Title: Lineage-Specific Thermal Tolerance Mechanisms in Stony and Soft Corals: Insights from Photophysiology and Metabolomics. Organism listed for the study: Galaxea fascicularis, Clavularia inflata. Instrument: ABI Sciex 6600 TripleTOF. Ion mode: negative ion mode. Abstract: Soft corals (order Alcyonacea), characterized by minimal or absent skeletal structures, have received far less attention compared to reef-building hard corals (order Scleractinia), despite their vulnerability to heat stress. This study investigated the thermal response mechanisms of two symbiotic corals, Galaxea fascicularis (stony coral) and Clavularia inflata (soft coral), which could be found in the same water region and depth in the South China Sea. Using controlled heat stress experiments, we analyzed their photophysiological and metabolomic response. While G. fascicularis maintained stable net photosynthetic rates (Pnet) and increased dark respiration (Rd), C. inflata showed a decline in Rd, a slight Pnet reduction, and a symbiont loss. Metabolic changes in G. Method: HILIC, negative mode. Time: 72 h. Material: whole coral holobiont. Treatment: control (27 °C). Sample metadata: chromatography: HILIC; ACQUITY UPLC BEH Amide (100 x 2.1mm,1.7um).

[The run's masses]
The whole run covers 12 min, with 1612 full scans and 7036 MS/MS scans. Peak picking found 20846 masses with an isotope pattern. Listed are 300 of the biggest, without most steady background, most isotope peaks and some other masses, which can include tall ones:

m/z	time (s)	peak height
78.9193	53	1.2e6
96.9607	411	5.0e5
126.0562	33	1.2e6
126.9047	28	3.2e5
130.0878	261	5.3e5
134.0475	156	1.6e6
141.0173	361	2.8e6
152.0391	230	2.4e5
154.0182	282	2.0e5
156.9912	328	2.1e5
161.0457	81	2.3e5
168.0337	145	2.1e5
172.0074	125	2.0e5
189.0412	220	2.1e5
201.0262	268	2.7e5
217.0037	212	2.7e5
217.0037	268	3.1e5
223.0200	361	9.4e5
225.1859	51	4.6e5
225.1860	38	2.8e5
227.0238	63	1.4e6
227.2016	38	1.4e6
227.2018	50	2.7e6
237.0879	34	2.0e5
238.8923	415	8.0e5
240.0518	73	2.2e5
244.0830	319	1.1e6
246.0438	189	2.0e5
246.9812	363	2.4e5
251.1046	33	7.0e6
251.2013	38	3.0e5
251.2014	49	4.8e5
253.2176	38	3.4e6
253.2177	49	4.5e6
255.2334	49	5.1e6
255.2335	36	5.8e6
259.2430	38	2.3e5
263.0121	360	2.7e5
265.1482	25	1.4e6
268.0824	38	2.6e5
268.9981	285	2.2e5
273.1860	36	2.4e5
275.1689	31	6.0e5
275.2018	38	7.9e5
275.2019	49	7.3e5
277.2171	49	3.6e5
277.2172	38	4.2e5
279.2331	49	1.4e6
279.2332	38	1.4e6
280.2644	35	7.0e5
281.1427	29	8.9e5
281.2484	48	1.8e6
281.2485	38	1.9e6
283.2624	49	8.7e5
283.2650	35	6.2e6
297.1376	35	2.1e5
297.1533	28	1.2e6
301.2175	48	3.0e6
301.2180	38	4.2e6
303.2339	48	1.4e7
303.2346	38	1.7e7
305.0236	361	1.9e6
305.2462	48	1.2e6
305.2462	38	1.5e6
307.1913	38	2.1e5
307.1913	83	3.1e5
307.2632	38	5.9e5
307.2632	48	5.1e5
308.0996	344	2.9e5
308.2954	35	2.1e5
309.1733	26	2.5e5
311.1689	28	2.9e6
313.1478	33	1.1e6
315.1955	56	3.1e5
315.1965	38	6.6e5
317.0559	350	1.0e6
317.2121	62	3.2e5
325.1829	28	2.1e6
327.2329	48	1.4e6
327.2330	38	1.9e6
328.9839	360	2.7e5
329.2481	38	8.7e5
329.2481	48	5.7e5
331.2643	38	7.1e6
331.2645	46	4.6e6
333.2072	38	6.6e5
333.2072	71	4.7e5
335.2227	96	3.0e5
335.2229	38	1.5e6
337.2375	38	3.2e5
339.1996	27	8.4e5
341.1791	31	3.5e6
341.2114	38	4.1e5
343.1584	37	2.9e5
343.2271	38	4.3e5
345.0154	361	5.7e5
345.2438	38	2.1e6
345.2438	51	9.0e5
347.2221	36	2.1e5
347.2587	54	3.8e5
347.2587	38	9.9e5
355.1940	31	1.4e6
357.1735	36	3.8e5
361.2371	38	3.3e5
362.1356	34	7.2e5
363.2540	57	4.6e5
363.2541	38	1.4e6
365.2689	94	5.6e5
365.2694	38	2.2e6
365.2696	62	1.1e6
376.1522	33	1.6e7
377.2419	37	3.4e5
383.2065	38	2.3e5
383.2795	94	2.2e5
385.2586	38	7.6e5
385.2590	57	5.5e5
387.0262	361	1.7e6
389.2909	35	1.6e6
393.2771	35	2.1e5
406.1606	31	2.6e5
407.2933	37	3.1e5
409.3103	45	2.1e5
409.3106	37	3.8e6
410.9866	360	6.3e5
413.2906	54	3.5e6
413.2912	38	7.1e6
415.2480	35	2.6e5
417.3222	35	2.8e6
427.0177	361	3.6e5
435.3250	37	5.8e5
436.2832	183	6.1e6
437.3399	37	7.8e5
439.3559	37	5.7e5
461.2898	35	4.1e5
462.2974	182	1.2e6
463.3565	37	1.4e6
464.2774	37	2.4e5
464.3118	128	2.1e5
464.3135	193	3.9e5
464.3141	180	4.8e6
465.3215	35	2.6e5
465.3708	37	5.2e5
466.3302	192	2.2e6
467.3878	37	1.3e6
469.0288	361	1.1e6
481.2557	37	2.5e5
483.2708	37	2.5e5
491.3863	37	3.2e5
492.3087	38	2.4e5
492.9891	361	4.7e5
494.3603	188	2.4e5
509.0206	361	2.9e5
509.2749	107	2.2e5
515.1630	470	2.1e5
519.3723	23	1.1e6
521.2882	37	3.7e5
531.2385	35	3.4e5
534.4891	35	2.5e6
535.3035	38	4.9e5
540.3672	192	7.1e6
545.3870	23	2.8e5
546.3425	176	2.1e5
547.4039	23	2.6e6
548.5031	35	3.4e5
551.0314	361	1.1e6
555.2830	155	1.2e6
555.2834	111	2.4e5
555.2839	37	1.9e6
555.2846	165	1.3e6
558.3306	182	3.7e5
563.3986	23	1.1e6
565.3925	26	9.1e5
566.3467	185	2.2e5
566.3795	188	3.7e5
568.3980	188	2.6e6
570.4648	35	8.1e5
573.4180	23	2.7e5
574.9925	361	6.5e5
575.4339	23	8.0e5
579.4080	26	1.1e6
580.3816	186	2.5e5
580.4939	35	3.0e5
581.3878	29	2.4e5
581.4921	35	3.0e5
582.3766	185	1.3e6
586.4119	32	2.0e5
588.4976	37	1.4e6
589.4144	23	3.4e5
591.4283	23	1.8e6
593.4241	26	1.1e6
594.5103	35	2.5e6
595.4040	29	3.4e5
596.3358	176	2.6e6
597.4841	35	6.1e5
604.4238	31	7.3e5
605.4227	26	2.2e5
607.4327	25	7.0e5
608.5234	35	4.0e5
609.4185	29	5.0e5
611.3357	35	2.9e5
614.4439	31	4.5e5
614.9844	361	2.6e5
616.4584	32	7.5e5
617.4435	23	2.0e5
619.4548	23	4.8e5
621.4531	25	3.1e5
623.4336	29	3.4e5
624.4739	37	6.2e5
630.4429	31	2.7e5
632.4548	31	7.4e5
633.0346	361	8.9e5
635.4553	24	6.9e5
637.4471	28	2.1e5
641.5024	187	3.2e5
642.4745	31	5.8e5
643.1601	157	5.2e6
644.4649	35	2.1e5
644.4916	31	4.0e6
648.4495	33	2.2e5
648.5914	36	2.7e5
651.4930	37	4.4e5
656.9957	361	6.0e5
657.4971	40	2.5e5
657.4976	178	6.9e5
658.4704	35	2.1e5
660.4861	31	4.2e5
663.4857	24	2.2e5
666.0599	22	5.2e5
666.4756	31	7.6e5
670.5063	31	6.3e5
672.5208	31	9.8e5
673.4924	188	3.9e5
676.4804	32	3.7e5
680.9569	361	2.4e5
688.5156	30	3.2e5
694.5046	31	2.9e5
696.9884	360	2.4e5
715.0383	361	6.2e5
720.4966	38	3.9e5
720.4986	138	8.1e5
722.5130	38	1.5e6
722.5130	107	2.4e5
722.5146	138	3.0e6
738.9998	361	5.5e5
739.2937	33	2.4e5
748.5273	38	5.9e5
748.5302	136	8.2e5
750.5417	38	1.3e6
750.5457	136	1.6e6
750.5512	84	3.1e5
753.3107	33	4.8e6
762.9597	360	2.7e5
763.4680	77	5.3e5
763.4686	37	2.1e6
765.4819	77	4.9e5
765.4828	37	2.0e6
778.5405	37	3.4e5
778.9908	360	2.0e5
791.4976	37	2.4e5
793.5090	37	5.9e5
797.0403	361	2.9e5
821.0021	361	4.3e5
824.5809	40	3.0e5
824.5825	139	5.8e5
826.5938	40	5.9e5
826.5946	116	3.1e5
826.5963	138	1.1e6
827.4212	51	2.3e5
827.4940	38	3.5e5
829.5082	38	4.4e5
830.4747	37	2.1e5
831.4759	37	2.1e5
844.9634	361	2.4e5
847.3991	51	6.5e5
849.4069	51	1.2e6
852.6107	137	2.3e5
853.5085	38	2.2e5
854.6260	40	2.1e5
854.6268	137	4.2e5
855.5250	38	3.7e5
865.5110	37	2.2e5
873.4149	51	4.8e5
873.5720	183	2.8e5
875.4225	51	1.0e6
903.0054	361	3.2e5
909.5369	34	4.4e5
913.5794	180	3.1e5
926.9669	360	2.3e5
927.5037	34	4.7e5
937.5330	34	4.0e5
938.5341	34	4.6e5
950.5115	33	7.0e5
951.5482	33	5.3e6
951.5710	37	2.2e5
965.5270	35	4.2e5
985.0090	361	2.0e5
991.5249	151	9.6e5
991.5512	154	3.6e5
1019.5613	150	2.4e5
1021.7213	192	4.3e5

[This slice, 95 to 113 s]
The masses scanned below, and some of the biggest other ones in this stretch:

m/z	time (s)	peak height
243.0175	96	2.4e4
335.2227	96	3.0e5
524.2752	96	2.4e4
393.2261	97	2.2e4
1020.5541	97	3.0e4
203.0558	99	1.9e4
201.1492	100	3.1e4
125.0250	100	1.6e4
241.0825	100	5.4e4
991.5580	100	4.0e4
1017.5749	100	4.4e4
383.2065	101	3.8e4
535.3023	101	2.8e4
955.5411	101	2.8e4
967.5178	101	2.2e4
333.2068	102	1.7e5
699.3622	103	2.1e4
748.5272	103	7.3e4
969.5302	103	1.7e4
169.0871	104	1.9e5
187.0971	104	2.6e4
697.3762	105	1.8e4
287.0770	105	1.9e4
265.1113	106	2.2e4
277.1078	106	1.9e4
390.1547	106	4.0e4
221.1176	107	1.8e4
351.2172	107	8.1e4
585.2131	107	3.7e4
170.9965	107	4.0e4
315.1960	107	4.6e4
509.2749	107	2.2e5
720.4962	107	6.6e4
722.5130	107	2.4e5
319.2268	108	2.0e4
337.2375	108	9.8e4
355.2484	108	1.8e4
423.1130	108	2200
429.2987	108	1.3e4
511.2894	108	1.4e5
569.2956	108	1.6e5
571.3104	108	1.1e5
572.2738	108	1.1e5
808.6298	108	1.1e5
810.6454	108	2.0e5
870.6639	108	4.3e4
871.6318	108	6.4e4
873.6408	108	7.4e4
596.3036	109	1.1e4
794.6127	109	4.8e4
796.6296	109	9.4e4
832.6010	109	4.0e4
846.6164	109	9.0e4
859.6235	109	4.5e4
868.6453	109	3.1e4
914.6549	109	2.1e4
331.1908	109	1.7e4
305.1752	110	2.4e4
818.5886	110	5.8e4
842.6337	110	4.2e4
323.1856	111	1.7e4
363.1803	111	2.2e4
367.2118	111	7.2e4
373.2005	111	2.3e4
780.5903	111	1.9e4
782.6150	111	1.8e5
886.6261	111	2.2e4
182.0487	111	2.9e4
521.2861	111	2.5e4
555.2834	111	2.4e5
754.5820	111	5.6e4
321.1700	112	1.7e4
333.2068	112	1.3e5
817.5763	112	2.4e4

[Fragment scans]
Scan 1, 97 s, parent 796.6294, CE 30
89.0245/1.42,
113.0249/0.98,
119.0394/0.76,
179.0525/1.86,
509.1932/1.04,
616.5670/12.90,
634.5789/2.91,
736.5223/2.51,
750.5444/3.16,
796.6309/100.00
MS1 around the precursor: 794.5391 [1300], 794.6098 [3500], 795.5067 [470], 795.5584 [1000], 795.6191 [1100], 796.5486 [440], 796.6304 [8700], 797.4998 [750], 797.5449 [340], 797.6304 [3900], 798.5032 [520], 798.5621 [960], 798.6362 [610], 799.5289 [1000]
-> Lipid HexCer 40:2;O3 (C46H87NO9, [M-H]-); chains and positions are not fixed. Estimated probability 0.91.
Annotated peaks: 89.0245: C3H5O3-; 113.0249: C5H5O3-; 616.5670: C40H74NO3-; 634.5789: C40H76NO4-; 796.6309: C46H86NO9- precursor

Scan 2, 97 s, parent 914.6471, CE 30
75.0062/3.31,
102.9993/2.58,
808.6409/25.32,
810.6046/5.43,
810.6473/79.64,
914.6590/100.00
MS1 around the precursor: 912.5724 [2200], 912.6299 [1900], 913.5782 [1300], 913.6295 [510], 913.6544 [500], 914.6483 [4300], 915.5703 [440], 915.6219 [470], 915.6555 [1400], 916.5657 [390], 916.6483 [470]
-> Best ion formula, uncertain: C50H93NO11P-. This ion alone may not settle the call.

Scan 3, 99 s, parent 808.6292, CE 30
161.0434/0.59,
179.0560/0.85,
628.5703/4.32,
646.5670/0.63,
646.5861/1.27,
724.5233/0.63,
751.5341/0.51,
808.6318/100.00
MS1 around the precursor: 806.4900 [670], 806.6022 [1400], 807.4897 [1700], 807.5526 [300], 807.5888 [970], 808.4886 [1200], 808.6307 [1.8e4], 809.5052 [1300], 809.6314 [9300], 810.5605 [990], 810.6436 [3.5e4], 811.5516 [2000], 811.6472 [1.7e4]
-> C47H86NO9-; most likely C47H87NO9 as [M-H]-. No structure assigned. Estimated probability 0.94. Likely class: Sphingolipids.
Annotated peaks: 179.0560: C6H11O6-; 628.5703: C41H74NO3-; 646.5670: C45H74O2-•; 808.6318: C47H86NO9- precursor

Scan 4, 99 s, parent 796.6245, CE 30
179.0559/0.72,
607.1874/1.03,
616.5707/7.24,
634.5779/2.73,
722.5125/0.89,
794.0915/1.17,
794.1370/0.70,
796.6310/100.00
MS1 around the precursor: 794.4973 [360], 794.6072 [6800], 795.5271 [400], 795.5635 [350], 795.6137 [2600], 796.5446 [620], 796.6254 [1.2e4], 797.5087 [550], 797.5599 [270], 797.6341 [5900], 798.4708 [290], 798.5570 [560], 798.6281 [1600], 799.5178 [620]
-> A weak lead: HexCer 40:3;O3, C46H85NO9, [M-H]-. The selected precursor is its M+2 isotope peak. Estimated probability 0.55.

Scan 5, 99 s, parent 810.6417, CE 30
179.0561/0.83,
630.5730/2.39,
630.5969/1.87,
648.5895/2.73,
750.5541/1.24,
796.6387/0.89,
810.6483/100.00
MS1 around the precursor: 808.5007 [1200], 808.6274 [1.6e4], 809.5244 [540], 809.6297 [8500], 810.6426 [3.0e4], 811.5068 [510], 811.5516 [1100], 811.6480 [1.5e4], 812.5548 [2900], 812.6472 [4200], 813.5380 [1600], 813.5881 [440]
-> Best ion formula, uncertain: C47H88NO9-. A better scan would help confirm this. Estimated probability 0.72.
Annotated peaks: 179.0561: C6H11O6-; 630.5730: C45H74O-•; 630.5969: C45H76N-; 810.6483: C47H88NO9- precursor

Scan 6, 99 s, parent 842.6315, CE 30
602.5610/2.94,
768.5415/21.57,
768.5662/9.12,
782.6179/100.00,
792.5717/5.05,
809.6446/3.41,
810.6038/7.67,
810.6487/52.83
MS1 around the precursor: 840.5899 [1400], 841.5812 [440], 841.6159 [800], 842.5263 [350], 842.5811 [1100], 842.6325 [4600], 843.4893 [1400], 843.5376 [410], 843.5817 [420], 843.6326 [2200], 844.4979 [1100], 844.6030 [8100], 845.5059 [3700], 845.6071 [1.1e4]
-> Comes out with scan 1, and together they fit one molecule, C46H87NO9, as [M-H]- there and [M+HCOO]- here. So this ion is probably C47H88NO11-.
Annotated peaks: 768.5415: C43H76O11-•; 768.5662: C43H78NO10- (loss of C4H10O); 782.6179: C45H84NO9- (loss of C2H4O2)

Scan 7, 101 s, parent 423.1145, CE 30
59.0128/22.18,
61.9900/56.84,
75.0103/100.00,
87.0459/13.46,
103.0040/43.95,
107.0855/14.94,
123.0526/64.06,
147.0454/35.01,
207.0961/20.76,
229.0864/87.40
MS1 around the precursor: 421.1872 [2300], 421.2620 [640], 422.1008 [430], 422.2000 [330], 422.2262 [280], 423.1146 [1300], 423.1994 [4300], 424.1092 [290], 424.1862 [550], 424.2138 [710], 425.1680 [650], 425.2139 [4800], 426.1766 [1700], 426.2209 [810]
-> Fragments with one fitting formula: 103.0040 C3H3O4-, 87.0459 C4H7O2-. The spectrum may be mixed.

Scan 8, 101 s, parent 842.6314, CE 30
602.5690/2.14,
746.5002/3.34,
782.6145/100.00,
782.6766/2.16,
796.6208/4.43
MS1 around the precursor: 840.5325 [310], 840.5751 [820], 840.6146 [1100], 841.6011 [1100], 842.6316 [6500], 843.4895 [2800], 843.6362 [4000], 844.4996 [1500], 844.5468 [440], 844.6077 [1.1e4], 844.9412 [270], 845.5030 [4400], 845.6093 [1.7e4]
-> Elutes with scan 1, and together they fit one molecule, C46H87NO9, as [M-H]- there and [M+HCOO]- here. The ion is then C47H88NO11-.
Annotated peaks: 782.6145: C45H84NO9- (loss of C2H4O2)

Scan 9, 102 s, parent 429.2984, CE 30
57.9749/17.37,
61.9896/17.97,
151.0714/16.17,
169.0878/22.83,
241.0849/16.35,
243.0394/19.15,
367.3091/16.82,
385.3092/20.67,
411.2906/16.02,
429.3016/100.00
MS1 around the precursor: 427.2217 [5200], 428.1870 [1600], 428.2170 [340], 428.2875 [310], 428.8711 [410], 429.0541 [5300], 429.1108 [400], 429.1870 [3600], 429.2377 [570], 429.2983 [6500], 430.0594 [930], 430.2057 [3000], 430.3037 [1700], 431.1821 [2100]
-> Neutral losses: CO2 to 385.3092. Fragments with one fitting formula: 169.0878 C9H13O3-. The spectrum may be mixed.

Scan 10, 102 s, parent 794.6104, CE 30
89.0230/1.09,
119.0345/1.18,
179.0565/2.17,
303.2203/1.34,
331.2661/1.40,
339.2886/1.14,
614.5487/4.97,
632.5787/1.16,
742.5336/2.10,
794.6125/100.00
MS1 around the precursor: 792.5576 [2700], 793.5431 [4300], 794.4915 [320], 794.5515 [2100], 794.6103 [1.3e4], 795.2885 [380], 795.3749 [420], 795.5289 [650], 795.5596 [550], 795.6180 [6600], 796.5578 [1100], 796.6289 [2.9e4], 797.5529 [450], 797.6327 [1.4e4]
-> Probably HexCer 40:3;O3, C46H85NO9, as [M-H]-. A better scan would help confirm this. Estimated probability 0.86.
Annotated peaks: 119.0345: C4H7O4-; 179.0565: C6H11O6-; 303.2203: C19H29NO2-•; 339.2886: C21H39O3-; 632.5787: C44H74NO-; 794.6125: C46H84NO9- precursor

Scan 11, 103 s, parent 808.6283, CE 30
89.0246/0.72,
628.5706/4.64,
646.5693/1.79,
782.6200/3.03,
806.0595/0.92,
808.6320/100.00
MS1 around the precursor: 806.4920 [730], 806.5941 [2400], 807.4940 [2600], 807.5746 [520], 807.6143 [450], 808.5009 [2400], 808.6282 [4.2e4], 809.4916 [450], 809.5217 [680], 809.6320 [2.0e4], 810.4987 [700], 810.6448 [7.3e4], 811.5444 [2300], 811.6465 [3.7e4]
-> C47H86NO9-; most likely C47H87NO9 as [M-H]-. No structure assigned. Estimated probability 0.92. Likely class: Sphingolipids. A better scan would help confirm this.
Annotated peaks: 89.0246: C3H5O3-; 628.5706: C41H74NO3-; 646.5693: C45H74O2-•; 808.6320: C47H86NO9- precursor

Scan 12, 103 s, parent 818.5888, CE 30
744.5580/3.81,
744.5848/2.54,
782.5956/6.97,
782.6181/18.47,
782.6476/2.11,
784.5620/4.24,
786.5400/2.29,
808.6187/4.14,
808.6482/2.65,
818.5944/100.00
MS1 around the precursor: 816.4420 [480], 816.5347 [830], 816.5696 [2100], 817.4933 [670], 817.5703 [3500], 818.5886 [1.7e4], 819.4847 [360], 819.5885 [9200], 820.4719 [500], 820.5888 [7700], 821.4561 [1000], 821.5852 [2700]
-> Probably HexCer 39:2;O3, C45H85NO9, as [M+Cl]-. This ion alone may not settle the call. Estimated probability 0.88.
Annotated peaks: 744.5580: C42H79ClNO7- (loss of C3H6O2); 782.6181: C45H84NO9- (loss of HCl); 784.5620: C45H81ClO8-•; 786.5400: C44H79ClO9-•; 818.5944: C45H85ClNO9- precursor

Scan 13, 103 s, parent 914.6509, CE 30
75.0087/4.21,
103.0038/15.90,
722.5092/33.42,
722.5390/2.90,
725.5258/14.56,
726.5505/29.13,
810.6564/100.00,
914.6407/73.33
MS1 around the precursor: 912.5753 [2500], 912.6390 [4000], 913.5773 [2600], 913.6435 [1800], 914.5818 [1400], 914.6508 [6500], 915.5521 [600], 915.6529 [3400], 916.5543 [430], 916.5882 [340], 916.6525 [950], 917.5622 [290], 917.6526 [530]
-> Best ion formula, uncertain: C50H93NO11P-. This ion alone may not settle the call.

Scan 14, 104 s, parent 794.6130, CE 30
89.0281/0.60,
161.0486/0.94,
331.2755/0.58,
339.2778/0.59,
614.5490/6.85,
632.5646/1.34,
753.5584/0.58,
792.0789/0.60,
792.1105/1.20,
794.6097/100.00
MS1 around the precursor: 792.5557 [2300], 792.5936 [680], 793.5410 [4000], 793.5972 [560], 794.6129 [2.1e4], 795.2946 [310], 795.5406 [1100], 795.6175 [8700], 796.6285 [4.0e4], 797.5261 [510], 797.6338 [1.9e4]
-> A weak lead: HexCer 40:3;O3, C46H85NO9, [M-H]-. A better scan would help confirm this. Estimated probability 0.69.
Annotated peaks: 161.0486: C9H7NO2-•; 632.5646: C40H74NO4-; 794.6097: C46H84NO9- precursor

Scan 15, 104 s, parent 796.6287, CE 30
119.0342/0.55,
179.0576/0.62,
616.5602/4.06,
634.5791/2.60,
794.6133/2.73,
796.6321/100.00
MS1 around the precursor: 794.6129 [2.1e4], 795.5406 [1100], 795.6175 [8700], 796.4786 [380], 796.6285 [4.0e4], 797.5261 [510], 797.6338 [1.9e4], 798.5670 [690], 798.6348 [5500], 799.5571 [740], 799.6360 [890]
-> C46H86NO9-; most likely C46H87NO9 as [M-H]-. No structure assigned. Estimated probability 0.96. Likely class: Sphingolipids.
Annotated peaks: 119.0342: C4H7O4-; 616.5602: C44H72O-•; 634.5791: C40H76NO4-; 796.6321: C46H86NO9- precursor

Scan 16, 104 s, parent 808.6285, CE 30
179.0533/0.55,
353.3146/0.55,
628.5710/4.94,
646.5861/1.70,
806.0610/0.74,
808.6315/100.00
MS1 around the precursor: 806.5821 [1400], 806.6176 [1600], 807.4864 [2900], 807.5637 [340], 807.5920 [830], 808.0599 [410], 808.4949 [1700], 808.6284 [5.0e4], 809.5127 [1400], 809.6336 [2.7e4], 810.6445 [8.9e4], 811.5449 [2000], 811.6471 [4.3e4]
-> Composition C47H86NO9-; not identified further. A better scan would help confirm this.

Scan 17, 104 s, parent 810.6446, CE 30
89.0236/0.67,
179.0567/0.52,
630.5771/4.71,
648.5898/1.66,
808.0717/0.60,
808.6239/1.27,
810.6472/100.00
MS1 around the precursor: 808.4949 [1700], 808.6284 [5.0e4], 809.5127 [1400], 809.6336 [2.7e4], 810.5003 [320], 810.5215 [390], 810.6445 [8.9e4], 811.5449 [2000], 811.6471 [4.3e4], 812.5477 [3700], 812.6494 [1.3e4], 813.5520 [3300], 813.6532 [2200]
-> Lipid HexCer 41:2;O3 (C47H89NO9, [M-H]-); chains and positions are not fixed. Estimated probability 0.98.
Annotated peaks: 89.0236: C3H5O3-; 179.0567: C6H11O6-; 648.5898: C41H78NO4-; 810.6472: C47H88NO9- precursor

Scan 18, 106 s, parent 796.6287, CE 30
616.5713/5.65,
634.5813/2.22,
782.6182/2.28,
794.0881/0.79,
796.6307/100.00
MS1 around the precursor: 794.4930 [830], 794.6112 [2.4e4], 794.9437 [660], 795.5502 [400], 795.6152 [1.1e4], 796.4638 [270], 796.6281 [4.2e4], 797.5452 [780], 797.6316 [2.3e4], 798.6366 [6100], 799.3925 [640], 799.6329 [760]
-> Best ion formula, uncertain: C46H86NO9-. A better scan would help confirm this.

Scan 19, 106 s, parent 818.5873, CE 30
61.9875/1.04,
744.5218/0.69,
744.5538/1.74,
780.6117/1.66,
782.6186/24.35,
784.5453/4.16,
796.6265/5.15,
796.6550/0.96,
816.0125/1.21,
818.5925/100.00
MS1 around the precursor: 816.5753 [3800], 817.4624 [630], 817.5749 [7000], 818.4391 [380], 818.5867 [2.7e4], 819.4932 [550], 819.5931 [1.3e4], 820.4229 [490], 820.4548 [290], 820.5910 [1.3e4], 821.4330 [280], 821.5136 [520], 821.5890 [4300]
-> Probably HexCer 39:2;O3, C45H85NO9, as [M+Cl]-. This ion alone may not settle the call. Estimated probability 0.78.
Annotated peaks: 744.5538: C42H79ClNO7- (loss of C3H6O2); 782.6186: C45H84NO9- (loss of HCl); 784.5453: C44H79ClNO8-; 818.5925: C45H85ClNO9- precursor

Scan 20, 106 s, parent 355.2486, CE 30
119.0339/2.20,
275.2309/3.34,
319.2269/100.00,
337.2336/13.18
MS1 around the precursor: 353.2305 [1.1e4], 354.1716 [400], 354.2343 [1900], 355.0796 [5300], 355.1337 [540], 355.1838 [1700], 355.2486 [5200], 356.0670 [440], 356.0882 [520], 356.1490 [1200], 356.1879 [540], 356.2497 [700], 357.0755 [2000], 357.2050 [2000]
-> C20H35O5-; most likely C20H36O5 as [M-H]-. No structure assigned. A better scan would help confirm this. Estimated probability 0.72. The spectrum may be mixed.
Possible structures for C20H36O5 [M-H]- (probability): 0.11 13,14-dihydro Prostaglandin E1, CCCCCC(O)CCC1C(O)CC(=O)C1CCCCCCC(=O)O; 0.89 none of these
Annotated peaks: 319.2269: C20H31O3- (loss of 2 H2O)

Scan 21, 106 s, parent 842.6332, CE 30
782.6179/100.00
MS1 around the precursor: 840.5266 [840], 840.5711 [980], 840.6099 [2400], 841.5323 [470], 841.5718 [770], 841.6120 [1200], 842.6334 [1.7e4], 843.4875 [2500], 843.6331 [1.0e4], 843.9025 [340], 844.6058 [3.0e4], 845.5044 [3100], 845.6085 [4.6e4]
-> Elutes with scan 1, and the two masses fit one molecule, C46H87NO9, as [M-H]- there and [M+HCOO]- here. That would make the ion C47H88NO11-.
Annotated peaks: 782.6179: C45H84NO9- (loss of C2H4O2)

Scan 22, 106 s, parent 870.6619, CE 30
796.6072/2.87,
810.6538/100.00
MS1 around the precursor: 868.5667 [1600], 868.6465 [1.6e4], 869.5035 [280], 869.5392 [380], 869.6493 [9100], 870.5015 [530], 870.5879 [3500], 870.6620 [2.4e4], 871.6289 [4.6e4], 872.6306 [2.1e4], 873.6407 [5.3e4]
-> Comes out with scan 17, and together they fit one molecule, C47H89NO9, as [M-H]- there and [M+CH3COO]- here. So this ion is probably C49H92NO11-.

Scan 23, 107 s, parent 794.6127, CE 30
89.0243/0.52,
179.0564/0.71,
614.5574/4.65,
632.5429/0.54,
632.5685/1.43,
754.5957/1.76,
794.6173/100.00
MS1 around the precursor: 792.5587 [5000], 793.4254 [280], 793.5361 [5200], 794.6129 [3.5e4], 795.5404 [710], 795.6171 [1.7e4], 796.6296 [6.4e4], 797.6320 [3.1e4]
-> Best ion formula, uncertain: C46H84NO9-.

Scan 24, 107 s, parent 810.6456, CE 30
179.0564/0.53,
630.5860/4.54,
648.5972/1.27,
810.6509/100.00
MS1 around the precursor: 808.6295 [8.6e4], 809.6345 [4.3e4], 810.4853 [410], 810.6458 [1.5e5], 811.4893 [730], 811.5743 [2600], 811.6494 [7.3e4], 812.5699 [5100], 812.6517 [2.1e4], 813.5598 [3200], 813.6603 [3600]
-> Probably HexCer 41:2;O3, C47H89NO9, as [M-H]-. Estimated probability 0.85.
Annotated peaks: 179.0564: C6H11O6-; 630.5860: C41H76NO3-; 810.6509: C47H88NO9- precursor

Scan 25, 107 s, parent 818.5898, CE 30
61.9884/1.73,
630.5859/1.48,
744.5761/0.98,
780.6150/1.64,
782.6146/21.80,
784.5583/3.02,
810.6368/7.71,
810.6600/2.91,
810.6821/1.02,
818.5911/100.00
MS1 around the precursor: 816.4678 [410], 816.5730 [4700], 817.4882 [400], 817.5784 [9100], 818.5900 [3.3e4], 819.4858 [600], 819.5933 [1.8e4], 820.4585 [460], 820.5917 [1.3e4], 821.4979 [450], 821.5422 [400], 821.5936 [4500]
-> Lipid HexCer 39:2;O3 (C45H85NO9, [M+Cl]-); chains and positions are not fixed. This ion alone may not settle the call. Estimated probability 0.91.
Annotated peaks: 630.5859: C41H76NO3-; 782.6146: C45H84NO9- (loss of HCl); 784.5583: C45H81ClO8-•; 818.5911: C45H85ClNO9- precursor

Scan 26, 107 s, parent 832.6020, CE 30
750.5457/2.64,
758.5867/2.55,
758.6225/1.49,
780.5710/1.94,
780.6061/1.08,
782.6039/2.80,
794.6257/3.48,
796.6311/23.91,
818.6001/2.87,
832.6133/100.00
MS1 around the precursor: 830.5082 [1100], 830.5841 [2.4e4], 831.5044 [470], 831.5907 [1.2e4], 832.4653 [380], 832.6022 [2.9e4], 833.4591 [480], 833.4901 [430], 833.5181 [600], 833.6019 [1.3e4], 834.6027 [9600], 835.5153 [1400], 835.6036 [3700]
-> A weak lead: HexCer 40:2;O3, C46H87NO9, [M+Cl]-. This ion alone may not settle the call. Estimated probability 0.69.
Annotated peaks: 750.5457: C44H77ClNO6-; 796.6311: C46H86NO9- (loss of HCl); 832.6133: C46H87ClNO9- precursor

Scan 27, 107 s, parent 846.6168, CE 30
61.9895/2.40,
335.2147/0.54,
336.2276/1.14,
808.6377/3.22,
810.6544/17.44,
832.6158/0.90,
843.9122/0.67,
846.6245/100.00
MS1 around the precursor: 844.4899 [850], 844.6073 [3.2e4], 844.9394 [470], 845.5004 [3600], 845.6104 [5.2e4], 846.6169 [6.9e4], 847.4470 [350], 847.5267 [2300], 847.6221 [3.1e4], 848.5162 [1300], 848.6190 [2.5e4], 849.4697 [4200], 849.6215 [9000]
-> Best ion formula, uncertain: C46H87NO10P-. The selected precursor is its M+2 isotope peak.

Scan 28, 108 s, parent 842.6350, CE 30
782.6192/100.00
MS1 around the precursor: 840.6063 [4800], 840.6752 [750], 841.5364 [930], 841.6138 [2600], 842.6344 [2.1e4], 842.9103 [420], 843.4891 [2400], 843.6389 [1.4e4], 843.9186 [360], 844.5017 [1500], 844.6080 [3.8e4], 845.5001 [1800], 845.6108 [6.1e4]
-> Appears at about the same time as scan 1, and together they fit one molecule, C46H87NO9, as [M-H]- there and [M+HCOO]- here. The ion is then C47H88NO11-.
Annotated peaks: 782.6192: C45H84NO9- (loss of C2H4O2)

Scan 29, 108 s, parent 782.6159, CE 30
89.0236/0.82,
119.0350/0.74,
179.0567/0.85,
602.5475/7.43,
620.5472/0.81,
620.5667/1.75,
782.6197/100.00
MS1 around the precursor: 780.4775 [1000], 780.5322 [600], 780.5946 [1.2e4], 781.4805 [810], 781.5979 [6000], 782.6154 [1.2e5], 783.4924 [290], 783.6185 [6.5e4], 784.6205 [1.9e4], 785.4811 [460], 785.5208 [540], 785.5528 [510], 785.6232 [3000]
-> Comes out with scan 12, and the two masses fit one molecule, C45H85NO9, as [M+Cl]- there and [M-H]- here. Lipid HexCer 39:2;O3 (C45H85NO9, [M-H]-); chains and positions are not fixed. Estimated probability 0.98.
Annotated peaks: 89.0236: C3H5O3-; 119.0350: C4H7O4-; 179.0567: C6H11O6-; 620.5472: C35H74NO7-; 782.6197: C45H84NO9- precursor

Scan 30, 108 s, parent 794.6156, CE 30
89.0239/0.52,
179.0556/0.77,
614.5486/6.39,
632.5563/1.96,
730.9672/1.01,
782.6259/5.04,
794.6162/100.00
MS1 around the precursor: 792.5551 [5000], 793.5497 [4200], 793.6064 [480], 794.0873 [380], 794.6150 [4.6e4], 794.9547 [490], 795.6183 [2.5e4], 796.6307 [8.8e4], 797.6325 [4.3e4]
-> Probably HexCer 40:3;O3, C46H85NO9, as [M-H]-. Estimated probability 0.88.
Annotated peaks: 89.0239: C3H5O3-; 179.0556: C6H11O6-; 794.6162: C46H84NO9- precursor

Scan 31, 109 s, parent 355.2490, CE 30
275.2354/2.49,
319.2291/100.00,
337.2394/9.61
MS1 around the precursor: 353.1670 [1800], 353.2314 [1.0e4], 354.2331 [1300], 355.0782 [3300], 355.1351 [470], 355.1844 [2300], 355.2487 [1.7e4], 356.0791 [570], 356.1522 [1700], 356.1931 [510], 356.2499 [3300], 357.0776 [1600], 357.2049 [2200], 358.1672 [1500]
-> C20H35O5-; most likely C20H36O5 as [M-H]-. No structure assigned. Estimated probability 0.77. Likely class: Fatty Acyls.
Possible structures for C20H36O5 [M-H]- (probability): 0.12 13,14-dihydro Prostaglandin E1, CCCCCC(O)CCC1C(O)CC(=O)C1CCCCCCC(=O)O; 0.88 none of these
Annotated peaks: 319.2291: C20H31O3- (loss of 2 H2O); 337.2394: C20H33O4- (loss of H2O)

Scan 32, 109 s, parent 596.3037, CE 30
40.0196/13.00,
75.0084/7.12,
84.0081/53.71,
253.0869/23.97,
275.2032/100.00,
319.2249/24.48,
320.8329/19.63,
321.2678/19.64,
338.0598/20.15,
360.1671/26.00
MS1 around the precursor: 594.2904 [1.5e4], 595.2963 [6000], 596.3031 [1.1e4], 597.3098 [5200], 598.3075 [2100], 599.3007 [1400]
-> Fragments with one fitting formula: 75.0084 C2H3O3-, 40.0196 C2H2N-.

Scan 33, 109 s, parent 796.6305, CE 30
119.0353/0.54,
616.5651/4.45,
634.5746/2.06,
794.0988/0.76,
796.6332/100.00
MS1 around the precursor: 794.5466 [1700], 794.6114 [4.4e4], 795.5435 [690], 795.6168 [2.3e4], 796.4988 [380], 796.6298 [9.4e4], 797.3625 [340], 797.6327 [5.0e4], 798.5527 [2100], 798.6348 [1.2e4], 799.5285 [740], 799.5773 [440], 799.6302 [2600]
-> C46H86NO9-; most likely C46H87NO9 as [M-H]-. No structure assigned. Estimated probability 0.85. Likely class: Sphingolipids. A better scan would help confirm this.
Annotated peaks: 119.0353: C4H7O4-; 616.5651: C40H74NO3-; 634.5746: C40H76NO4-; 796.6332: C46H86NO9- precursor

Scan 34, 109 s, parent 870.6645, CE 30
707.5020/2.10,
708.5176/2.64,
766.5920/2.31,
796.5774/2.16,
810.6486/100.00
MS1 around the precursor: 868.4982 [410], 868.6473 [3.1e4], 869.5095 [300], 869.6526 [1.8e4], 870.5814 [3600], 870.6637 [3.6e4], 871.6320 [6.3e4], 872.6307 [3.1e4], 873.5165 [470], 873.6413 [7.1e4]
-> Comes out with scan 17, and together they fit one molecule, C47H89NO9, as [M-H]- there and [M+CH3COO]- here. The ion is then C49H92NO11-.
Annotated peaks: 810.6486: C47H88NO9- (loss of C2H4O2)

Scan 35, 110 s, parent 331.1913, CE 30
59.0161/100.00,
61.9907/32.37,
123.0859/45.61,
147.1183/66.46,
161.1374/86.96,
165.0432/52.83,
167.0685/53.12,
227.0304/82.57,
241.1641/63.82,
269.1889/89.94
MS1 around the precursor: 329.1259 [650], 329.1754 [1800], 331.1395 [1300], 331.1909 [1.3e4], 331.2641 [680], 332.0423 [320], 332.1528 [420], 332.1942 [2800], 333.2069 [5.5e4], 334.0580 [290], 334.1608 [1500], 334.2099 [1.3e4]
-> Best ion formula, uncertain: C20H27O4-. Much of the strong signal is not assigned to this ion.

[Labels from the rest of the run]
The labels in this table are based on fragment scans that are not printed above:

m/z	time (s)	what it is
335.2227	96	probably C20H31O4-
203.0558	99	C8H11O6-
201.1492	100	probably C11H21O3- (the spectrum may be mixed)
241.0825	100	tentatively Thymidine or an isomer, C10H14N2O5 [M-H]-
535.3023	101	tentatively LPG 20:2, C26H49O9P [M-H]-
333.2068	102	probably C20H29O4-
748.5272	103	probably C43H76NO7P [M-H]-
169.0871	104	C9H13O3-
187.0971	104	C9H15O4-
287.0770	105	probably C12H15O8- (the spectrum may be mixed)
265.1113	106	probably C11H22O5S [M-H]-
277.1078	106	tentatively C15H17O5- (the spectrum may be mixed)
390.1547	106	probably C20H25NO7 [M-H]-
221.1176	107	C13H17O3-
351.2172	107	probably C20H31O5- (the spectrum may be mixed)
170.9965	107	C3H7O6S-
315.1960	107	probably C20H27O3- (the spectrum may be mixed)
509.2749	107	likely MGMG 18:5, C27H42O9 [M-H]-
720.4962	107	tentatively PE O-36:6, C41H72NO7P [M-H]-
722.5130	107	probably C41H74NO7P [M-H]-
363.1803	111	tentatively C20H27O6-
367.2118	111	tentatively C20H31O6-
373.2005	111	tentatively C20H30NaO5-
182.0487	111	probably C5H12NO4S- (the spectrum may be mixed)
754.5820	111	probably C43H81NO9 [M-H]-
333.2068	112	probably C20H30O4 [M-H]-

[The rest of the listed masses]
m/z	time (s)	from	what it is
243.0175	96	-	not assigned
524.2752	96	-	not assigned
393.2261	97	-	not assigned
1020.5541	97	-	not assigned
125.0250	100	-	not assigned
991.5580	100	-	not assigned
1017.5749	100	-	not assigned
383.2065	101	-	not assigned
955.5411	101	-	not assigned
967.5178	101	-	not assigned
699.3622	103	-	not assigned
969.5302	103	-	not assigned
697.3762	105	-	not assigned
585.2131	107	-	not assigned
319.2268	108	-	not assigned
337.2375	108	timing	probably [M-H-H2O]- of the molecule that gives 355.2484 (C20H36O5)
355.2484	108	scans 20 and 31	probably C20H36O5 [M-H]- (the spectrum may be mixed)
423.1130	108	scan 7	not assigned
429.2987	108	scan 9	not assigned
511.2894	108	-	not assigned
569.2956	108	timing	probably [M+CH3COO]- of the molecule that gives 509.2749 (likely MGMG 18:5)
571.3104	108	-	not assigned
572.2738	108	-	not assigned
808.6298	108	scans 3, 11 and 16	probably C47H87NO9 [M-H]-
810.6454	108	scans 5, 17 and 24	HexCer 41:2;O3, C47H89NO9 [M-H]-
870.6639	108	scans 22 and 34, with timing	probably [M+CH3COO]- of the molecule that gives 810.6454 (HexCer 41:2;O3)
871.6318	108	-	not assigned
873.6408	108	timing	probably [M+NO3]- of the molecule that gives 810.6454 (HexCer 41:2;O3)
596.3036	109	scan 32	not assigned
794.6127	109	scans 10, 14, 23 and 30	likely HexCer 40:3;O3, C46H85NO9 [M-H]-
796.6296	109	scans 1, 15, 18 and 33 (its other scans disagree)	HexCer 40:2;O3, C46H87NO9 [M-H]-
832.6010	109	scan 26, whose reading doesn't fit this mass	not assigned
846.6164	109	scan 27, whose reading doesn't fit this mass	not assigned
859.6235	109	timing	probably [M+NO3]- of the molecule that gives 796.6296 (HexCer 40:2;O3)
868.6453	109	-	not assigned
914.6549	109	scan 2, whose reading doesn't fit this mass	not assigned
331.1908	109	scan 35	tentatively C20H27O4- (the spectrum may be mixed)
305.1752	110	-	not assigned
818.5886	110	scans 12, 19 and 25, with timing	probably [M+Cl]- of the molecule that gives 782.6150 (HexCer 39:2;O3)
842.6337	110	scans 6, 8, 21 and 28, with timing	probably [M+CH3COO]- of the molecule that gives 782.6150 (HexCer 39:2;O3)
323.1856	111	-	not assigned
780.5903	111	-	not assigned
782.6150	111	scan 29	HexCer 39:2;O3, C45H85NO9 [M-H]-
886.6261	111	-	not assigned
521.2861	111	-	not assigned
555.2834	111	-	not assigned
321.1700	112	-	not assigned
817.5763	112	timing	probably [M+NO3]- of the molecule that gives 754.5820 (C43H81NO9)

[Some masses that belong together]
- At 107 s, 2 masses probably come from one molecule, likely MGMG 18:5 (C27H42O9): 509.2749 [M-H]- and 569.2956 [M+CH3COO]-.
- At 108 s, 3 masses probably come from one molecule, HexCer 41:2;O3 (C47H89NO9): 810.6454 [M-H]-, 870.6639 [M+CH3COO]- and 873.6408 [M+NO3]-.
- At 108 s, 2 masses probably come from one molecule, C20H36O5: 355.2484 [M-H]- and 337.2375 [M-H-H2O]-.
- At 109 s, 2 masses probably come from one molecule, HexCer 40:2;O3 (C46H87NO9): 796.6296 [M-H]- and 859.6235 [M+NO3]-.
- At 111 s, 3 masses probably come from one molecule, HexCer 39:2;O3 (C45H85NO9): 782.6150 [M-H]-, 842.6337 [M+CH3COO]- and 818.5886 [M+Cl]-.
- At 111 s, 2 masses probably come from one molecule, C43H81NO9: 754.5820 [M-H]- and 817.5763 [M+NO3]-.